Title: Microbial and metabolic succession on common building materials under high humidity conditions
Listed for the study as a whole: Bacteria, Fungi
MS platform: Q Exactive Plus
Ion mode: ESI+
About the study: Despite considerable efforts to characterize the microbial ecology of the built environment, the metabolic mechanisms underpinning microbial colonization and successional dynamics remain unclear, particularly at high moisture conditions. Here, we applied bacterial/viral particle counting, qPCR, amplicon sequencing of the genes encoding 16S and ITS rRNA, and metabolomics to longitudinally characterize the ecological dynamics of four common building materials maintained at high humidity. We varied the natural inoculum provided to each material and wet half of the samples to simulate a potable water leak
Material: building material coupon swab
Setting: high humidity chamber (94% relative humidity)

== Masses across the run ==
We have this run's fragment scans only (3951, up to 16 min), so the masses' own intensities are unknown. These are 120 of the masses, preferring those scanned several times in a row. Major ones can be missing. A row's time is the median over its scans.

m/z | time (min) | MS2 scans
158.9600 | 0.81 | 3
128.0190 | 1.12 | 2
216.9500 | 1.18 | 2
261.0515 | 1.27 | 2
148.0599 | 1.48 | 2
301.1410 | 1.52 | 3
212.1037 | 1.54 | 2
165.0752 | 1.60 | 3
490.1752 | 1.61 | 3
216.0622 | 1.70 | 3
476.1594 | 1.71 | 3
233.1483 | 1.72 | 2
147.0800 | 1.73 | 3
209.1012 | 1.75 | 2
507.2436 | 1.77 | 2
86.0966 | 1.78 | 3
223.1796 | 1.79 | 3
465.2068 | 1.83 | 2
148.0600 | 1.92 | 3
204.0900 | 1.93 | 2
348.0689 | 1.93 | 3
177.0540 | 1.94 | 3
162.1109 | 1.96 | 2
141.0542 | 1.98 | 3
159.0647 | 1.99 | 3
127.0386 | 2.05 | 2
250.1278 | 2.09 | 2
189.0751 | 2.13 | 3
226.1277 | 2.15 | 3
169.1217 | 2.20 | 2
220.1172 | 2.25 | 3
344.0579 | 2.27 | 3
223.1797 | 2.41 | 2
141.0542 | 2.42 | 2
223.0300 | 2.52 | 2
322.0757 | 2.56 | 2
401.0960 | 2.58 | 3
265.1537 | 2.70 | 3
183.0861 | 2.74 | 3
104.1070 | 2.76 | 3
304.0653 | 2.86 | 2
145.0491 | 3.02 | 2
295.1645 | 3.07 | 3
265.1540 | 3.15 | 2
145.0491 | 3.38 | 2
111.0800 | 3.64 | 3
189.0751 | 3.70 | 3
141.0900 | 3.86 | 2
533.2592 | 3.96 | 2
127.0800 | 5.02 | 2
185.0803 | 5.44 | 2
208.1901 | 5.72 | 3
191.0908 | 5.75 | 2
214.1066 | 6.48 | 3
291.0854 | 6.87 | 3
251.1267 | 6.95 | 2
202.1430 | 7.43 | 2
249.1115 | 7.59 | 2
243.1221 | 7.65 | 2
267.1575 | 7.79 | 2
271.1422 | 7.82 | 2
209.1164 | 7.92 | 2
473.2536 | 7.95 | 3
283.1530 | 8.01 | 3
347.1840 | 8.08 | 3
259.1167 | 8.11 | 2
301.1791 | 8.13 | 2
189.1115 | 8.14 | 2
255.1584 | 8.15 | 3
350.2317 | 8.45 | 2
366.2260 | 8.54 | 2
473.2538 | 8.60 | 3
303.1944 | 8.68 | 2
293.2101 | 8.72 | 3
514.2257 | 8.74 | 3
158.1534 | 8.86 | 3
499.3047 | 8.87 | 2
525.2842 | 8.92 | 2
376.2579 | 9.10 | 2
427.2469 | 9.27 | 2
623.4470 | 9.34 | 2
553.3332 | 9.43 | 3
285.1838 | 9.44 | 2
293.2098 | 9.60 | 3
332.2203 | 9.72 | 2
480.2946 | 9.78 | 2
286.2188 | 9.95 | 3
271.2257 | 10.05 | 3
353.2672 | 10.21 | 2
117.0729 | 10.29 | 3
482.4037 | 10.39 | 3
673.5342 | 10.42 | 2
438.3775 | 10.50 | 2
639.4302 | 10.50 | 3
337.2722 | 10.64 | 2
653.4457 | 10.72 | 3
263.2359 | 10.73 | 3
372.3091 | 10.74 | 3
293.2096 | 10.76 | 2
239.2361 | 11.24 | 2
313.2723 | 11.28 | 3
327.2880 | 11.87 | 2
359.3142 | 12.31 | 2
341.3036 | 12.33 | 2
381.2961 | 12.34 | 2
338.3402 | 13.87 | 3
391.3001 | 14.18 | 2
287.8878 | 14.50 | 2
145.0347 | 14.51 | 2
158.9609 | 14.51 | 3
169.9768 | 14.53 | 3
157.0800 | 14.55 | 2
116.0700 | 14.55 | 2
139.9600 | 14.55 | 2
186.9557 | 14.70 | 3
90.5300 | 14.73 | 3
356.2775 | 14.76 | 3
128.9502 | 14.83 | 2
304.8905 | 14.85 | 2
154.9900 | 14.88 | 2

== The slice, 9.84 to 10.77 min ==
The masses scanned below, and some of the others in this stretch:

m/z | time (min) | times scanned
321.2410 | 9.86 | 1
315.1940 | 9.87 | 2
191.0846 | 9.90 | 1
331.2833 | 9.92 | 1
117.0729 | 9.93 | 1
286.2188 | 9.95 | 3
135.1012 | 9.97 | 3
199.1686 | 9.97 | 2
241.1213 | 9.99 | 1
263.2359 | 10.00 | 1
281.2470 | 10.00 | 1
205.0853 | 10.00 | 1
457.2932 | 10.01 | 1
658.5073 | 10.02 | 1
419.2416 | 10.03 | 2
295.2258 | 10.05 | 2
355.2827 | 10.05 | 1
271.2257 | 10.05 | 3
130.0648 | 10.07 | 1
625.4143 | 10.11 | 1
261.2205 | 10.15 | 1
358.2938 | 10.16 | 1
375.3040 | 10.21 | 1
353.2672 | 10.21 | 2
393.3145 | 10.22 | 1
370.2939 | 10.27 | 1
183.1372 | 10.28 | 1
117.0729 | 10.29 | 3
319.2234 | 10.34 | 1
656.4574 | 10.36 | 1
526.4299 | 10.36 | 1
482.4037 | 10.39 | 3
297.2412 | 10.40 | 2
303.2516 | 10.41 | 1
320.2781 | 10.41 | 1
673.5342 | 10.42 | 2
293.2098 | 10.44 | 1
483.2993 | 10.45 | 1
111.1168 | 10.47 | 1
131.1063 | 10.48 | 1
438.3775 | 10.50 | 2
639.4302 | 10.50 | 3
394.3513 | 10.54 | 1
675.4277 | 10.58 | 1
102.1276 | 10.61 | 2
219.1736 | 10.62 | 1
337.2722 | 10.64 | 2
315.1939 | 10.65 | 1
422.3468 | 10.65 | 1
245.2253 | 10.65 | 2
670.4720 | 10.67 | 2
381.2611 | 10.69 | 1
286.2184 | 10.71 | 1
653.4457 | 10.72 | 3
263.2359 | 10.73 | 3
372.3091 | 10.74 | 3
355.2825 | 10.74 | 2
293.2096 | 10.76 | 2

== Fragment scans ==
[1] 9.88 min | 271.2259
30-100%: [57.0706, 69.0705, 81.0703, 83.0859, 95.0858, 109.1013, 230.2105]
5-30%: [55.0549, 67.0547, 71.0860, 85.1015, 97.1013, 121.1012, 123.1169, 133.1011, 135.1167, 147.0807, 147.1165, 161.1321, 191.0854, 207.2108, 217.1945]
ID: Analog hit: FA 18:2;O | [M+H]+ | delta -26.0157 | -C2H2. Ion C16H31O3+, neutral C16H30O3. The link is tentative.
Peak formulas, by exact mass: 55.0549 = C4H7+ | 57.0706 = C4H9+ | 67.0547 = C5H7+ | 69.0705 = C5H9+ | 71.0860 = C5H11+ | 81.0703 = C6H9+ | 83.0859 = C6H11+ | 85.1015 = C6H13+ | 95.0858 = C7H11+ | 97.1013 = C7H13+ | 109.1013 = C8H13+ | 121.1012 = C9H13+ | 123.1169 = C9H15+ | 133.1011 = C10H13+ | 135.1167 = C10H15+ | 147.1165 = C11H15+ | 217.1945 = C16H25+ loss of 3 H2O

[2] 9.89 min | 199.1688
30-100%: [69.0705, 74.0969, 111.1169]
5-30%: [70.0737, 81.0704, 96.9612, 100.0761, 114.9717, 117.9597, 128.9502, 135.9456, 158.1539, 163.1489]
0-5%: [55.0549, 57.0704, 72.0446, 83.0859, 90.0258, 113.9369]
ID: Ion C12H23O2+, likely [M+H]+ of C12H22O2; structure open. Confidence 0.95.
Peak formulas, by exact mass: 69.0705 = C5H9+ | 81.0704 = C6H9+ | 83.0859 = C6H11+ | 111.1169 = C8H15+ loss of C4H8O2 | 163.1489 = C12H19+ loss of 2 H2O

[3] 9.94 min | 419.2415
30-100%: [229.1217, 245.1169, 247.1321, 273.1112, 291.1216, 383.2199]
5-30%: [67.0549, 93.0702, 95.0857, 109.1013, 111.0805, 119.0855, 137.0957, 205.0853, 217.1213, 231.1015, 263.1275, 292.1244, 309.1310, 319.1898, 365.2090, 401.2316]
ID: Ion formula C24H35O6+; adduct and structure open. Confidence 0.99.
Peak formulas, by exact mass: 67.0549 = C5H7+ | 93.0702 = C7H9+ | 95.0857 = C7H11+ | 109.1013 = C8H13+ | 111.0805 = C7H11O+ | 119.0855 = C9H11+ | 137.0957 = C9H13O+ | 205.0853 = C12H13O3+ | 217.1213 = C14H17O2+ | 229.1217 = C15H17O2+ | 231.1015 = C14H15O3+ | 245.1169 = C15H17O3+ | 247.1321 = C15H19O3+ | 263.1275 = C15H19O4+ | 273.1112 = C16H17O4+ | 291.1216 = C16H19O5+ | 319.1898 = C19H27O4+ | 383.2199 = C24H31O4+ loss of 2 H2O | 401.2316 = C24H33O5+ loss of H2O

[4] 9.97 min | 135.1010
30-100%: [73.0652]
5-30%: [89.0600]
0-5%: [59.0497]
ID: Ion formula C6H15O3+; adduct and structure open. Confidence 1.00.
Peak formulas, by exact mass: 73.0652 = C4H9O+ loss of C2H6O2 | 89.0600 = C4H9O2+ loss of C2H6O

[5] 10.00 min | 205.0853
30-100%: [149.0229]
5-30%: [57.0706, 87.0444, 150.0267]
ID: Ion formula C12H13O3+; adduct and structure open. Confidence 1.00.
Peak formulas, by exact mass: 57.0706 = C4H9+ | 87.0444 = C4H7O2+ | 149.0229 = C8H5O3+ loss of C4H8

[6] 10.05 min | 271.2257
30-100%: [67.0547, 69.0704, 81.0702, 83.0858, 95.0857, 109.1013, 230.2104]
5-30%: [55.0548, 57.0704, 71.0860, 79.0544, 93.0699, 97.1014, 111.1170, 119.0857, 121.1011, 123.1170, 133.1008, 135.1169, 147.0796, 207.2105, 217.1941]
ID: Ion formula C16H31O3+; adduct and structure open. Confidence 0.95.
Peak formulas, by exact mass: 55.0548 = C4H7+ | 57.0704 = C4H9+ | 67.0547 = C5H7+ | 69.0704 = C5H9+ | 71.0860 = C5H11+ | 79.0544 = C6H7+ | 81.0702 = C6H9+ | 83.0858 = C6H11+ | 93.0699 = C7H9+ | 95.0857 = C7H11+ | 97.1014 = C7H13+ | 109.1013 = C8H13+ | 111.1170 = C8H15+ | 119.0857 = C9H11+ | 121.1011 = C9H13+ | 123.1170 = C9H15+ | 133.1008 = C10H13+ | 135.1169 = C10H15+ | 207.2105 = C15H27+ loss of CH2O2 + H2O | 217.1941 = C16H25+ loss of 3 H2O

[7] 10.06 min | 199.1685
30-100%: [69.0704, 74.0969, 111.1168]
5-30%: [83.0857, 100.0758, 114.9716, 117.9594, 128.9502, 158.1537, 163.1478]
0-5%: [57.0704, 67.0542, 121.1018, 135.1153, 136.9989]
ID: Ion C12H23O2+, likely [M+H]+ of C12H22O2; structure open. Confidence 0.96.
Peak formulas, by exact mass: 67.0542 = C5H7+ | 69.0704 = C5H9+ | 83.0857 = C6H11+ | 111.1168 = C8H15+ loss of C4H8O2 | 121.1018 = C9H13+ | 163.1478 = C12H19+ loss of 2 H2O

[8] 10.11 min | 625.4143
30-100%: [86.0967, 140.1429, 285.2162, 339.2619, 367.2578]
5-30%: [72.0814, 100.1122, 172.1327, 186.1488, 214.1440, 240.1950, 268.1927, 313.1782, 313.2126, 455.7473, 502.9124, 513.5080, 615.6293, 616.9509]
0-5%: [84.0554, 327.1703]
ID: Ion C32H57N4O8+, likely [M+H]+ of C32H56N4O8; structure open. Confidence 0.90.
Peak formulas, by exact mass: 72.0814 = C4H10N+ | 84.0554 = C3H6N3+ | 86.0967 = C5H12N+ | 100.1122 = C6H14N+ | 140.1429 = C9H18N+ | 172.1327 = C9H18NO2+ | 186.1488 = C10H20NO2+ | 214.1440 = C11H20NO3+ | 240.1950 = C14H26NO2+ | 285.2162 = C15H29N2O3+ | 313.2126 = C16H29N2O4+ | 327.1703 = C19H23N2O3+ | 367.2578 = C20H35N2O4+
Chance of each structure for C32H56N4O8 [M+H]+: Sporidesmolide-III, CC(C)CC1NC(=O)C(C(C)C)NC(=O)C(C(C)C)OC(=O)C(CC(C)C)NC(=O)C(C(C)C)NC(=O)C(C(C)C)OC1=O, p=0.43 | not listed, p=0.57

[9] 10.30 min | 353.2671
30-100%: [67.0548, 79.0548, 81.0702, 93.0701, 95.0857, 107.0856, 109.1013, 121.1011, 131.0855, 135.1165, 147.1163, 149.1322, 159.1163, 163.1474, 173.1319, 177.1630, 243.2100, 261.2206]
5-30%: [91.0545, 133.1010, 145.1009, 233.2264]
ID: Lipid MG 18:3 (C21H36O4, [M+H]+); chains and positions are not fixed. Confidence 0.93.
Peak formulas, by exact mass: 67.0548 = C5H7+ | 79.0548 = C6H7+ | 81.0702 = C6H9+ | 91.0545 = C7H7+ | 93.0701 = C7H9+ | 95.0857 = C7H11+ | 107.0856 = C8H11+ | 109.1013 = C8H13+ | 121.1011 = C9H13+ | 131.0855 = C10H11+ | 133.1010 = C10H13+ | 135.1165 = C10H15+ | 145.1009 = C11H13+ | 147.1163 = C11H15+ | 149.1322 = C11H17+ | 159.1163 = C12H15+ | 163.1474 = C12H19+ | 173.1319 = C13H17+ | 177.1630 = C13H21+ | 233.2264 = C17H29+ | 243.2100 = C18H27+ | 261.2206 = C18H29O+ loss of C3H8O3

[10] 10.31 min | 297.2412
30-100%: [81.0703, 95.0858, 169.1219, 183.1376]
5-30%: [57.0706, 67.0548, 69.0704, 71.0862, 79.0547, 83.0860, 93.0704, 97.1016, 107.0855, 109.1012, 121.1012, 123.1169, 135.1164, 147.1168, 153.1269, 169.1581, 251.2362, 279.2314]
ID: Ion formula C18H33O3+; adduct and structure open. Confidence 1.00.
Peak formulas, by exact mass: 57.0706 = C4H9+ | 67.0548 = C5H7+ | 69.0704 = C5H9+ | 71.0862 = C5H11+ | 79.0547 = C6H7+ | 81.0703 = C6H9+ | 83.0860 = C6H11+ | 93.0704 = C7H9+ | 95.0858 = C7H11+ | 97.1016 = C7H13+ | 107.0855 = C8H11+ | 109.1012 = C8H13+ | 121.1012 = C9H13+ | 123.1169 = C9H15+ | 135.1164 = C10H15+ | 147.1168 = C11H15+ | 153.1269 = C10H17O+ | 169.1219 = C10H17O2+ | 169.1581 = C11H21O+ | 183.1376 = C11H19O2+ | 251.2362 = C17H31O+ loss of CH2O2 | 279.2314 = C18H31O2+ loss of H2O

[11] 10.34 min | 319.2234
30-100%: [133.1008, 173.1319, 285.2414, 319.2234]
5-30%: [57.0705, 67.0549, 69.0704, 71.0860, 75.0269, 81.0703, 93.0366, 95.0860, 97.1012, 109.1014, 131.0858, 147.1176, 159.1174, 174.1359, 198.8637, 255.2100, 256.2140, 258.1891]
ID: Ion formula C18H32NaO3+; adduct and structure open. Another ion of the same compound would help confirm this. Confidence 0.97.
Peak formulas, by exact mass: 57.0705 = C4H9+ | 67.0549 = C5H7+ | 69.0704 = C5H9+ | 71.0860 = C5H11+ | 81.0703 = C6H9+ | 95.0860 = C7H11+ | 97.1012 = C7H13+ | 109.1014 = C8H13+ | 131.0858 = C10H11+ | 133.1008 = C10H13+ | 147.1176 = C11H15+ | 159.1174 = C12H15+ | 173.1319 = C13H17+ | 319.2234 = precursor

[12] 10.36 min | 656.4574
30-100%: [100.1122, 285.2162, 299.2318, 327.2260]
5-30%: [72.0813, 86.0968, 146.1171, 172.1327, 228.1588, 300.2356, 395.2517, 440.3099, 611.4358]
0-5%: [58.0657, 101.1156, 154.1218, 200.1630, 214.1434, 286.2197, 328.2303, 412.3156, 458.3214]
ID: Ion C33H62N5O8+, likely [M+NH4]+ of C33H58N4O8; structure open. Confidence 0.98.
Peak formulas, by exact mass: 72.0813 = C4H10N+ | 86.0968 = C5H12N+ | 100.1122 = C6H14N+ | 146.1171 = C7H16NO2+ | 172.1327 = C9H18NO2+ | 228.1588 = C12H22NO3+ | 285.2162 = C15H29N2O3+ | 299.2318 = C16H31N2O3+ | 327.2260 = C15H29N5O3+• | 440.3099 = C23H42N3O5+ | 611.4358 = C32H59N4O7+ loss of CH3NO
Chance of each structure for C33H58N4O8 [M+NH4]+: CC(C)CC1NC(=O)C(C(C)C)NC(=O)CC(C)COC(=O)C(CC(C)C)N(C)C(=O)C(C(C)C)NC(=O)C(C(C)C)OC1=O, p=0.16 | Sporidesmolide-I, CC(C)CC1N=C(O)C(C(C)C)N=C(O)C(C(C)C)OC(=O)C(CC(C)C)N(C)C(=O)C(C(C)C)N=C(O)C(C(C)C)OC1=O, p=0.07 | not listed, p=0.77

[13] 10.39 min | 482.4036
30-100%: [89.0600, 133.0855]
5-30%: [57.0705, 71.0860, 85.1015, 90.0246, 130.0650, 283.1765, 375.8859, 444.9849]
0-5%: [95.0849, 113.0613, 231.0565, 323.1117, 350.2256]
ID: Ion C25H56NO7+, likely [M+NH4]+ of C25H52O7; structure open. Confidence 0.95.
Peak formulas, by exact mass: 57.0705 = C4H9+ | 71.0860 = C5H11+ | 85.1015 = C6H13+

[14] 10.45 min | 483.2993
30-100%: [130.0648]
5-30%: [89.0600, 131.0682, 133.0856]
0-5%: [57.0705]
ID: Tentative composition C32H39N2O2+. Confidence 0.58.
Peak formulas, by exact mass: 130.0648 = C9H8N+
Chance of each structure for C32H38N2O2 [M+H]+: Prochaetoglobosin-I, CC1=CC(C)CC=CC2C=C(C)C(C)C3C(Cc4c[nH]c5ccccc45)N=C(O)C23C(=O)C=CCC1, p=0.24 | CC=C(C)C=CC=CCC(C)C=C(C)CCC=CC(=O)C1=CC(Cc2c[nH]c3ccccc23)NC1=O, p=0.07 | not listed, p=0.69

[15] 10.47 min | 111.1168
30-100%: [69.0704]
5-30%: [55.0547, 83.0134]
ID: Ion formula C8H15+; adduct and structure open. Confidence 0.99.
Peak formulas, by exact mass: 55.0547 = C4H7+ loss of C4H8 | 69.0704 = C5H9+ loss of C3H6

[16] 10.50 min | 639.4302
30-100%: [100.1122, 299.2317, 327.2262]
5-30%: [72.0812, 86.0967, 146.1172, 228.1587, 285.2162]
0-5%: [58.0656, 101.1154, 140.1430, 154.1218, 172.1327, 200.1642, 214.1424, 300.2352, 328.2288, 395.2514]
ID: Ion formula C33H59N4O8+; adduct and structure open. Confidence 1.00.
Peak formulas, by exact mass: 72.0812 = C4H10N+ | 86.0967 = C5H12N+ | 100.1122 = C6H14N+ | 146.1172 = C7H16NO2+ | 172.1327 = C9H18NO2+ | 228.1587 = C12H22NO3+ | 285.2162 = C15H29N2O3+ | 299.2317 = C16H31N2O3+ | 327.2262 = C17H31N2O4+

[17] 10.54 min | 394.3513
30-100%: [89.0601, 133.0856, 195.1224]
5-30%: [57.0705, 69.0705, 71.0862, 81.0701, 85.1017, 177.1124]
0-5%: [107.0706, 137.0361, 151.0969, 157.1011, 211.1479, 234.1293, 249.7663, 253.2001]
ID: Ion C21H48NO5+, likely [M+NH4]+ of C21H44O5; structure open. Confidence 0.97.
Peak formulas, by exact mass: 57.0705 = C4H9+ | 69.0705 = C5H9+ | 71.0862 = C5H11+ | 81.0701 = C6H9+ | 85.1017 = C6H13+ | 151.0969 = C6H15O4+ | 195.1224 = C8H19O5+

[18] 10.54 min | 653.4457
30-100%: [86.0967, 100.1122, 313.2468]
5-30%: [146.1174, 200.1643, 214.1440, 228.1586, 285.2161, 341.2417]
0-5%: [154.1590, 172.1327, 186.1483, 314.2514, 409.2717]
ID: [M+H]+ of C34H60N4O8; a weak lead is Sporidesmolide II, CCC(C)C1N=C(O)C(C(C)C)OC(=O)C(CC(C)C)N(C)C(=O)C(C(C)C)N=C(O)C(C(C)C)OC(=O)C(CC(C)C)N=C1O or something close to it. Confidence 0.61.
Peak formulas, by exact mass: 86.0967 = C5H12N+ | 100.1122 = C6H14N+ | 146.1174 = C7H16NO2+ | 200.1643 = C11H22NO2+ | 214.1440 = C11H20NO3+ | 228.1586 = C12H22NO3+ | 285.2161 = C15H29N2O3+

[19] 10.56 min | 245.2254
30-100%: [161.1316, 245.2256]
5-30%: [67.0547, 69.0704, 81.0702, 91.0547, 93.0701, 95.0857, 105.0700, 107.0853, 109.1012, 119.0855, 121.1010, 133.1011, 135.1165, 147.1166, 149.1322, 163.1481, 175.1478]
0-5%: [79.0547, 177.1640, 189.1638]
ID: Ion formula C18H29+; adduct and structure open. Confidence 1.00.
Peak formulas, by exact mass: 67.0547 = C5H7+ | 69.0704 = C5H9+ | 79.0547 = C6H7+ | 81.0702 = C6H9+ | 91.0547 = C7H7+ | 93.0701 = C7H9+ | 95.0857 = C7H11+ | 105.0700 = C8H9+ | 107.0853 = C8H11+ | 109.1012 = C8H13+ | 119.0855 = C9H11+ | 121.1010 = C9H13+ | 133.1011 = C10H13+ | 135.1165 = C10H15+ | 147.1166 = C11H15+ loss of C7H14 | 149.1322 = C11H17+ loss of C7H12 | 161.1316 = C12H17+ loss of C6H12 | 163.1481 = C12H19+ loss of C6H10 | 175.1478 = C13H19+ loss of C5H10 | 177.1640 = C13H21+ loss of C5H8 | 189.1638 = C14H21+ loss of C4H8 | 245.2256 = precursor
Chance of each structure for C18H30O [M+H-H2O]+: octadeca-7,9,12,15-tetraen-6-ol, CCC=CCC=CCC=CC=CC(O)CCCCC, p=0.44 | octadeca-3,6,10,12-tetraen-9-ol, CCC=CCC=CCC(O)C=CC=CCCCCC, p=0.06 | octadeca-4,6,9,12-tetraen-3-ol, CCCCCC=CCC=CCC=CC=CC(O)CC, p=0.04 | not listed, p=0.46

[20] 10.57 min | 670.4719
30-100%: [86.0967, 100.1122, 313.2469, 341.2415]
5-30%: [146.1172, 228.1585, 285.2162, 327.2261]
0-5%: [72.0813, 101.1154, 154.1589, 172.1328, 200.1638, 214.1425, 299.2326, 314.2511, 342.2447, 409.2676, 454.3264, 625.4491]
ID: Appears at about the same time as scan 18, and the two masses fit one molecule, C34H60N4O8, as [M+H]+ there and [M+NH4]+ here. So this ion is probably C34H64N5O8+.
Peak formulas, by exact mass: 86.0967 = C5H12N+ | 100.1122 = C6H14N+ | 146.1172 = C7H16NO2+ | 228.1585 = C12H22NO3+ | 285.2162 = C15H29N2O3+ | 341.2415 = C16H31N5O3+•
Chance of each structure for C34H60N4O8 [M+NH4]+: Sporidesmolide II, CCC(C)C1N=C(O)C(C(C)C)OC(=O)C(CC(C)C)N(C)C(=O)C(C(C)C)N=C(O)C(C(C)C)OC(=O)C(CC(C)C)N=C1O, p=0.26 | not listed, p=0.74

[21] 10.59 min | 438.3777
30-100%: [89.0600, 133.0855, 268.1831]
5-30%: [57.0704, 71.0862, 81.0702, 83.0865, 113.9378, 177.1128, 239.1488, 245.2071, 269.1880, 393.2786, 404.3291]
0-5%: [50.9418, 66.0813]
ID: Ion C23H52NO6+, likely [M+NH4]+ of C23H48O6; structure open. Confidence 0.92.
Peak formulas, by exact mass: 57.0704 = C4H9+ | 71.0862 = C5H11+ | 81.0702 = C6H9+ | 239.1488 = C10H23O6+
Chance of each structure for C23H48O6 [M+NH4]+: 2-[2-[2-[2-(2-tridecoxyethoxy)ethoxy]ethoxy]ethoxy]ethanol, CCCCCCCCCCCCCOCCOCCOCCOCCOCCO, p=0.28 | not listed, p=0.72

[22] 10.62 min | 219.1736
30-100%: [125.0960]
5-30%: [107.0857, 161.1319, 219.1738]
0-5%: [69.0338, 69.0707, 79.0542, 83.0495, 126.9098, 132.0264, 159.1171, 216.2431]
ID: Ion formula C15H23O+; adduct and structure open. Confidence 1.00.
Peak formulas, by exact mass: 107.0857 = C8H11+ | 125.0960 = C8H13O+ loss of C7H10 | 161.1319 = C12H17+ loss of C3H6O | 219.1738 = precursor

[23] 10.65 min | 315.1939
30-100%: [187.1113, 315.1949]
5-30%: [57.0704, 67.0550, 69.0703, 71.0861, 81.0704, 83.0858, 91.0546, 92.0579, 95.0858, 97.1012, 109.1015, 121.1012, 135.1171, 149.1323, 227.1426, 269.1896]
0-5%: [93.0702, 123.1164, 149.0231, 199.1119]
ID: Ion formula C20H27O3+; adduct and structure open. Confidence 1.00.
Peak formulas, by exact mass: 57.0704 = C4H9+ | 67.0550 = C5H7+ | 69.0703 = C5H9+ | 71.0861 = C5H11+ | 81.0704 = C6H9+ | 83.0858 = C6H11+ | 91.0546 = C7H7+ | 93.0702 = C7H9+ | 95.0858 = C7H11+ | 97.1012 = C7H13+ | 109.1015 = C8H13+ | 121.1012 = C9H13+ | 123.1164 = C9H15+ | 135.1171 = C10H15+ | 149.0231 = C8H5O3+ | 149.1323 = C11H17+ | 187.1113 = C13H15O+ | 199.1119 = C14H15O+ | 227.1426 = C16H19O+ loss of C4H8O2 | 269.1896 = C19H25O+ loss of CH2O2 | 315.1949 = precursor

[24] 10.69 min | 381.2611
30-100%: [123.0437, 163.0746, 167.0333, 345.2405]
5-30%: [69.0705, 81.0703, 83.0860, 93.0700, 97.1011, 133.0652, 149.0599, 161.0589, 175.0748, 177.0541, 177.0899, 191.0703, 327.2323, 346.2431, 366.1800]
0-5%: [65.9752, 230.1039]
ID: [M+H]+ of C22H36O5; a weak lead is Phanerosporic acid, CC(O)CCCCCCCCCCCCCc1cc(O)cc(O)c1C(=O)O or something close to it. Confidence 0.52.
Peak formulas, by exact mass: 69.0705 = C5H9+ | 81.0703 = C6H9+ | 83.0860 = C6H11+ | 93.0700 = C7H9+ | 97.1011 = C7H13+ | 123.0437 = C7H7O2+ | 133.0652 = C9H9O+ | 149.0599 = C9H9O2+ | 161.0589 = C10H9O2+ | 163.0746 = C10H11O2+ | 167.0333 = C8H7O4+ | 175.0748 = C11H11O2+ | 177.0541 = C10H9O3+ | 177.0899 = C11H13O2+ | 191.0703 = C11H11O3+ | 327.2323 = C22H31O2+ loss of 3 H2O
Chance of each structure for C22H36O5 [M+H]+: Phanerosporic acid, CC(O)CCCCCCCCCCCCCc1cc(O)cc(O)c1C(=O)O, p=0.32 | not listed, p=0.68

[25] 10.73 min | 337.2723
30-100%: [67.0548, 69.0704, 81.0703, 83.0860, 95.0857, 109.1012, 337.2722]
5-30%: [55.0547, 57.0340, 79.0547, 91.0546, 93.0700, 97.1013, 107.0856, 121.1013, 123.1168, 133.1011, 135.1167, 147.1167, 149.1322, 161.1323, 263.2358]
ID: Ion formula C21H37O3+; adduct and structure open. Confidence 1.00.
Peak formulas, by exact mass: 55.0547 = C4H7+ | 57.0340 = C3H5O+ | 67.0548 = C5H7+ | 69.0704 = C5H9+ | 79.0547 = C6H7+ | 81.0703 = C6H9+ | 83.0860 = C6H11+ | 91.0546 = C7H7+ | 93.0700 = C7H9+ | 95.0857 = C7H11+ | 97.1013 = C7H13+ | 107.0856 = C8H11+ | 109.1012 = C8H13+ | 121.1013 = C9H13+ | 123.1168 = C9H15+ | 133.1011 = C10H13+ | 135.1167 = C10H15+ | 147.1167 = C11H15+ | 149.1322 = C11H17+ | 161.1323 = C12H17+ | 263.2358 = C18H31O+ loss of C3H6O2 | 337.2722 = precursor

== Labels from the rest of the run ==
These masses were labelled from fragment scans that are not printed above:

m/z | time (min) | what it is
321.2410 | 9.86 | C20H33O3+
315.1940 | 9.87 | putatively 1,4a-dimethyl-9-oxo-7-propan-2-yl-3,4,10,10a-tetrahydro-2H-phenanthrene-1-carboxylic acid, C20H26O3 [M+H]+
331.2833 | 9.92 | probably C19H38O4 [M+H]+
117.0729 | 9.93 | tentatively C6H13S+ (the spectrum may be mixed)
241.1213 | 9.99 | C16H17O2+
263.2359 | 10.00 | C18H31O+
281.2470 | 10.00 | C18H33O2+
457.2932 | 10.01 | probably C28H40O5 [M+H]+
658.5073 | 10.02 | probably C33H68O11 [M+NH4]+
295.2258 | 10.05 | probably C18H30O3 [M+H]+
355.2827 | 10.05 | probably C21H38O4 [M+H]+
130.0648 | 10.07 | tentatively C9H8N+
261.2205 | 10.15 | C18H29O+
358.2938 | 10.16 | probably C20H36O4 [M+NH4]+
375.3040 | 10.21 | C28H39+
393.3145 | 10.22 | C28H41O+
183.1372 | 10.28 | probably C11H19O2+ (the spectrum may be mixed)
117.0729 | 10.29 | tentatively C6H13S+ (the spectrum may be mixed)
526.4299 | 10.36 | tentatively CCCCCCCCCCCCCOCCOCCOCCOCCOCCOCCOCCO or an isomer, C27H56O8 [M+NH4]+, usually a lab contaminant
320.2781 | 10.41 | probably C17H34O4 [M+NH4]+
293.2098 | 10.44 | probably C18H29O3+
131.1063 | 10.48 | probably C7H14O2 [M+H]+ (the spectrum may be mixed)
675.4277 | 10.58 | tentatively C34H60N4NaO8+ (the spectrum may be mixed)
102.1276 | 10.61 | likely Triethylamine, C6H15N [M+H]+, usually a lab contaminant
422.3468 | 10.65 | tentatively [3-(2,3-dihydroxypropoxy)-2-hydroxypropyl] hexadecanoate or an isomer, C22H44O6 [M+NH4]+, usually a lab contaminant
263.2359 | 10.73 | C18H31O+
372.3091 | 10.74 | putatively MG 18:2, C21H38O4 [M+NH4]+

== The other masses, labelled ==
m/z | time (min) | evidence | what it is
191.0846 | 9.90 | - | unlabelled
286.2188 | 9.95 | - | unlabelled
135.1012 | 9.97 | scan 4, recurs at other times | C6H15O3+ (perhaps background, or a peak's tail)
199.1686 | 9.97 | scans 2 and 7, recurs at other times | probably C12H22O2 [M+H]+ (perhaps background, or a peak's tail)
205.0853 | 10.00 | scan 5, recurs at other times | C12H13O3+ (perhaps background, or a peak's tail)
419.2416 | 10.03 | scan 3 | C24H35O6+
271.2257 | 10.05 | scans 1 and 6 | probably C16H30O3 [M+H]+
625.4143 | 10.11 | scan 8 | probably C32H56N4O8 [M+H]+
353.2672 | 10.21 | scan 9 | MG 18:3, C21H36O4 [M+H]+
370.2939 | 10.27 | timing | probably [M+NH4]+ of the molecule that gives 353.2672 (MG 18:3)
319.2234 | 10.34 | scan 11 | probably C18H32NaO3+
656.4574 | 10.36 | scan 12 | probably C33H58N4O8 [M+NH4]+
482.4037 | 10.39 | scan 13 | probably C25H52O7 [M+NH4]+, in a PEG-type series, so probably a contaminant
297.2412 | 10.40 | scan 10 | C18H33O3+
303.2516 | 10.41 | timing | probably [M+H]+ of the molecule that gives 320.2781 (C17H34O4)
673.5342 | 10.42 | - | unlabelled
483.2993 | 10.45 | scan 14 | tentatively C32H39N2O2+
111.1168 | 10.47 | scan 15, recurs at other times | C8H15+ (perhaps background, or a peak's tail)
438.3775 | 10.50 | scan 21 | probably C23H48O6 [M+NH4]+, in a PEG-type series, so probably a contaminant
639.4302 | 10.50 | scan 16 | C33H59N4O8+
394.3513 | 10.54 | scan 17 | probably C21H44O5 [M+NH4]+, in a PEG-type series, so probably a contaminant
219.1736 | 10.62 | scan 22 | C15H23O+
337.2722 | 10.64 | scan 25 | C21H37O3+
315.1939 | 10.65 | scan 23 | C20H27O3+
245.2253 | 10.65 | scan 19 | C18H29+
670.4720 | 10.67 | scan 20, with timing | probably [M+NH4]+ of the molecule that gives 653.4457 (tentatively Sporidesmolide II or an isomer)
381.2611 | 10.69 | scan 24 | tentatively Phanerosporic acid or an isomer, C22H36O5 [M+H]+
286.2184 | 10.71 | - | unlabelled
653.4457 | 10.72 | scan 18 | tentatively Sporidesmolide II or an isomer, C34H60N4O8 [M+H]+
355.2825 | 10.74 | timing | probably [M+H]+ of the molecule that gives 372.3091 (putatively MG 18:2)
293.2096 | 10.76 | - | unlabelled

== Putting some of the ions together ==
- At 10.21 min, 2 masses probably come from one molecule, MG 18:3 (C21H36O4): 353.2672 [M+H]+ and 370.2939 [M+NH4]+.
- At 10.41 min, 2 masses probably come from one molecule, C17H34O4: 320.2781 [M+NH4]+ and 303.2516 [M+H]+.
- At 10.72 min, 2 masses probably come from one molecule, tentatively Sporidesmolide II or an isomer (C34H60N4O8): 653.4457 [M+H]+ and 670.4720 [M+NH4]+.
- At 10.74 min, 2 masses probably come from one molecule, putatively MG 18:2 (C21H38O4): 372.3091 [M+NH4]+ and 355.2825 [M+H]+.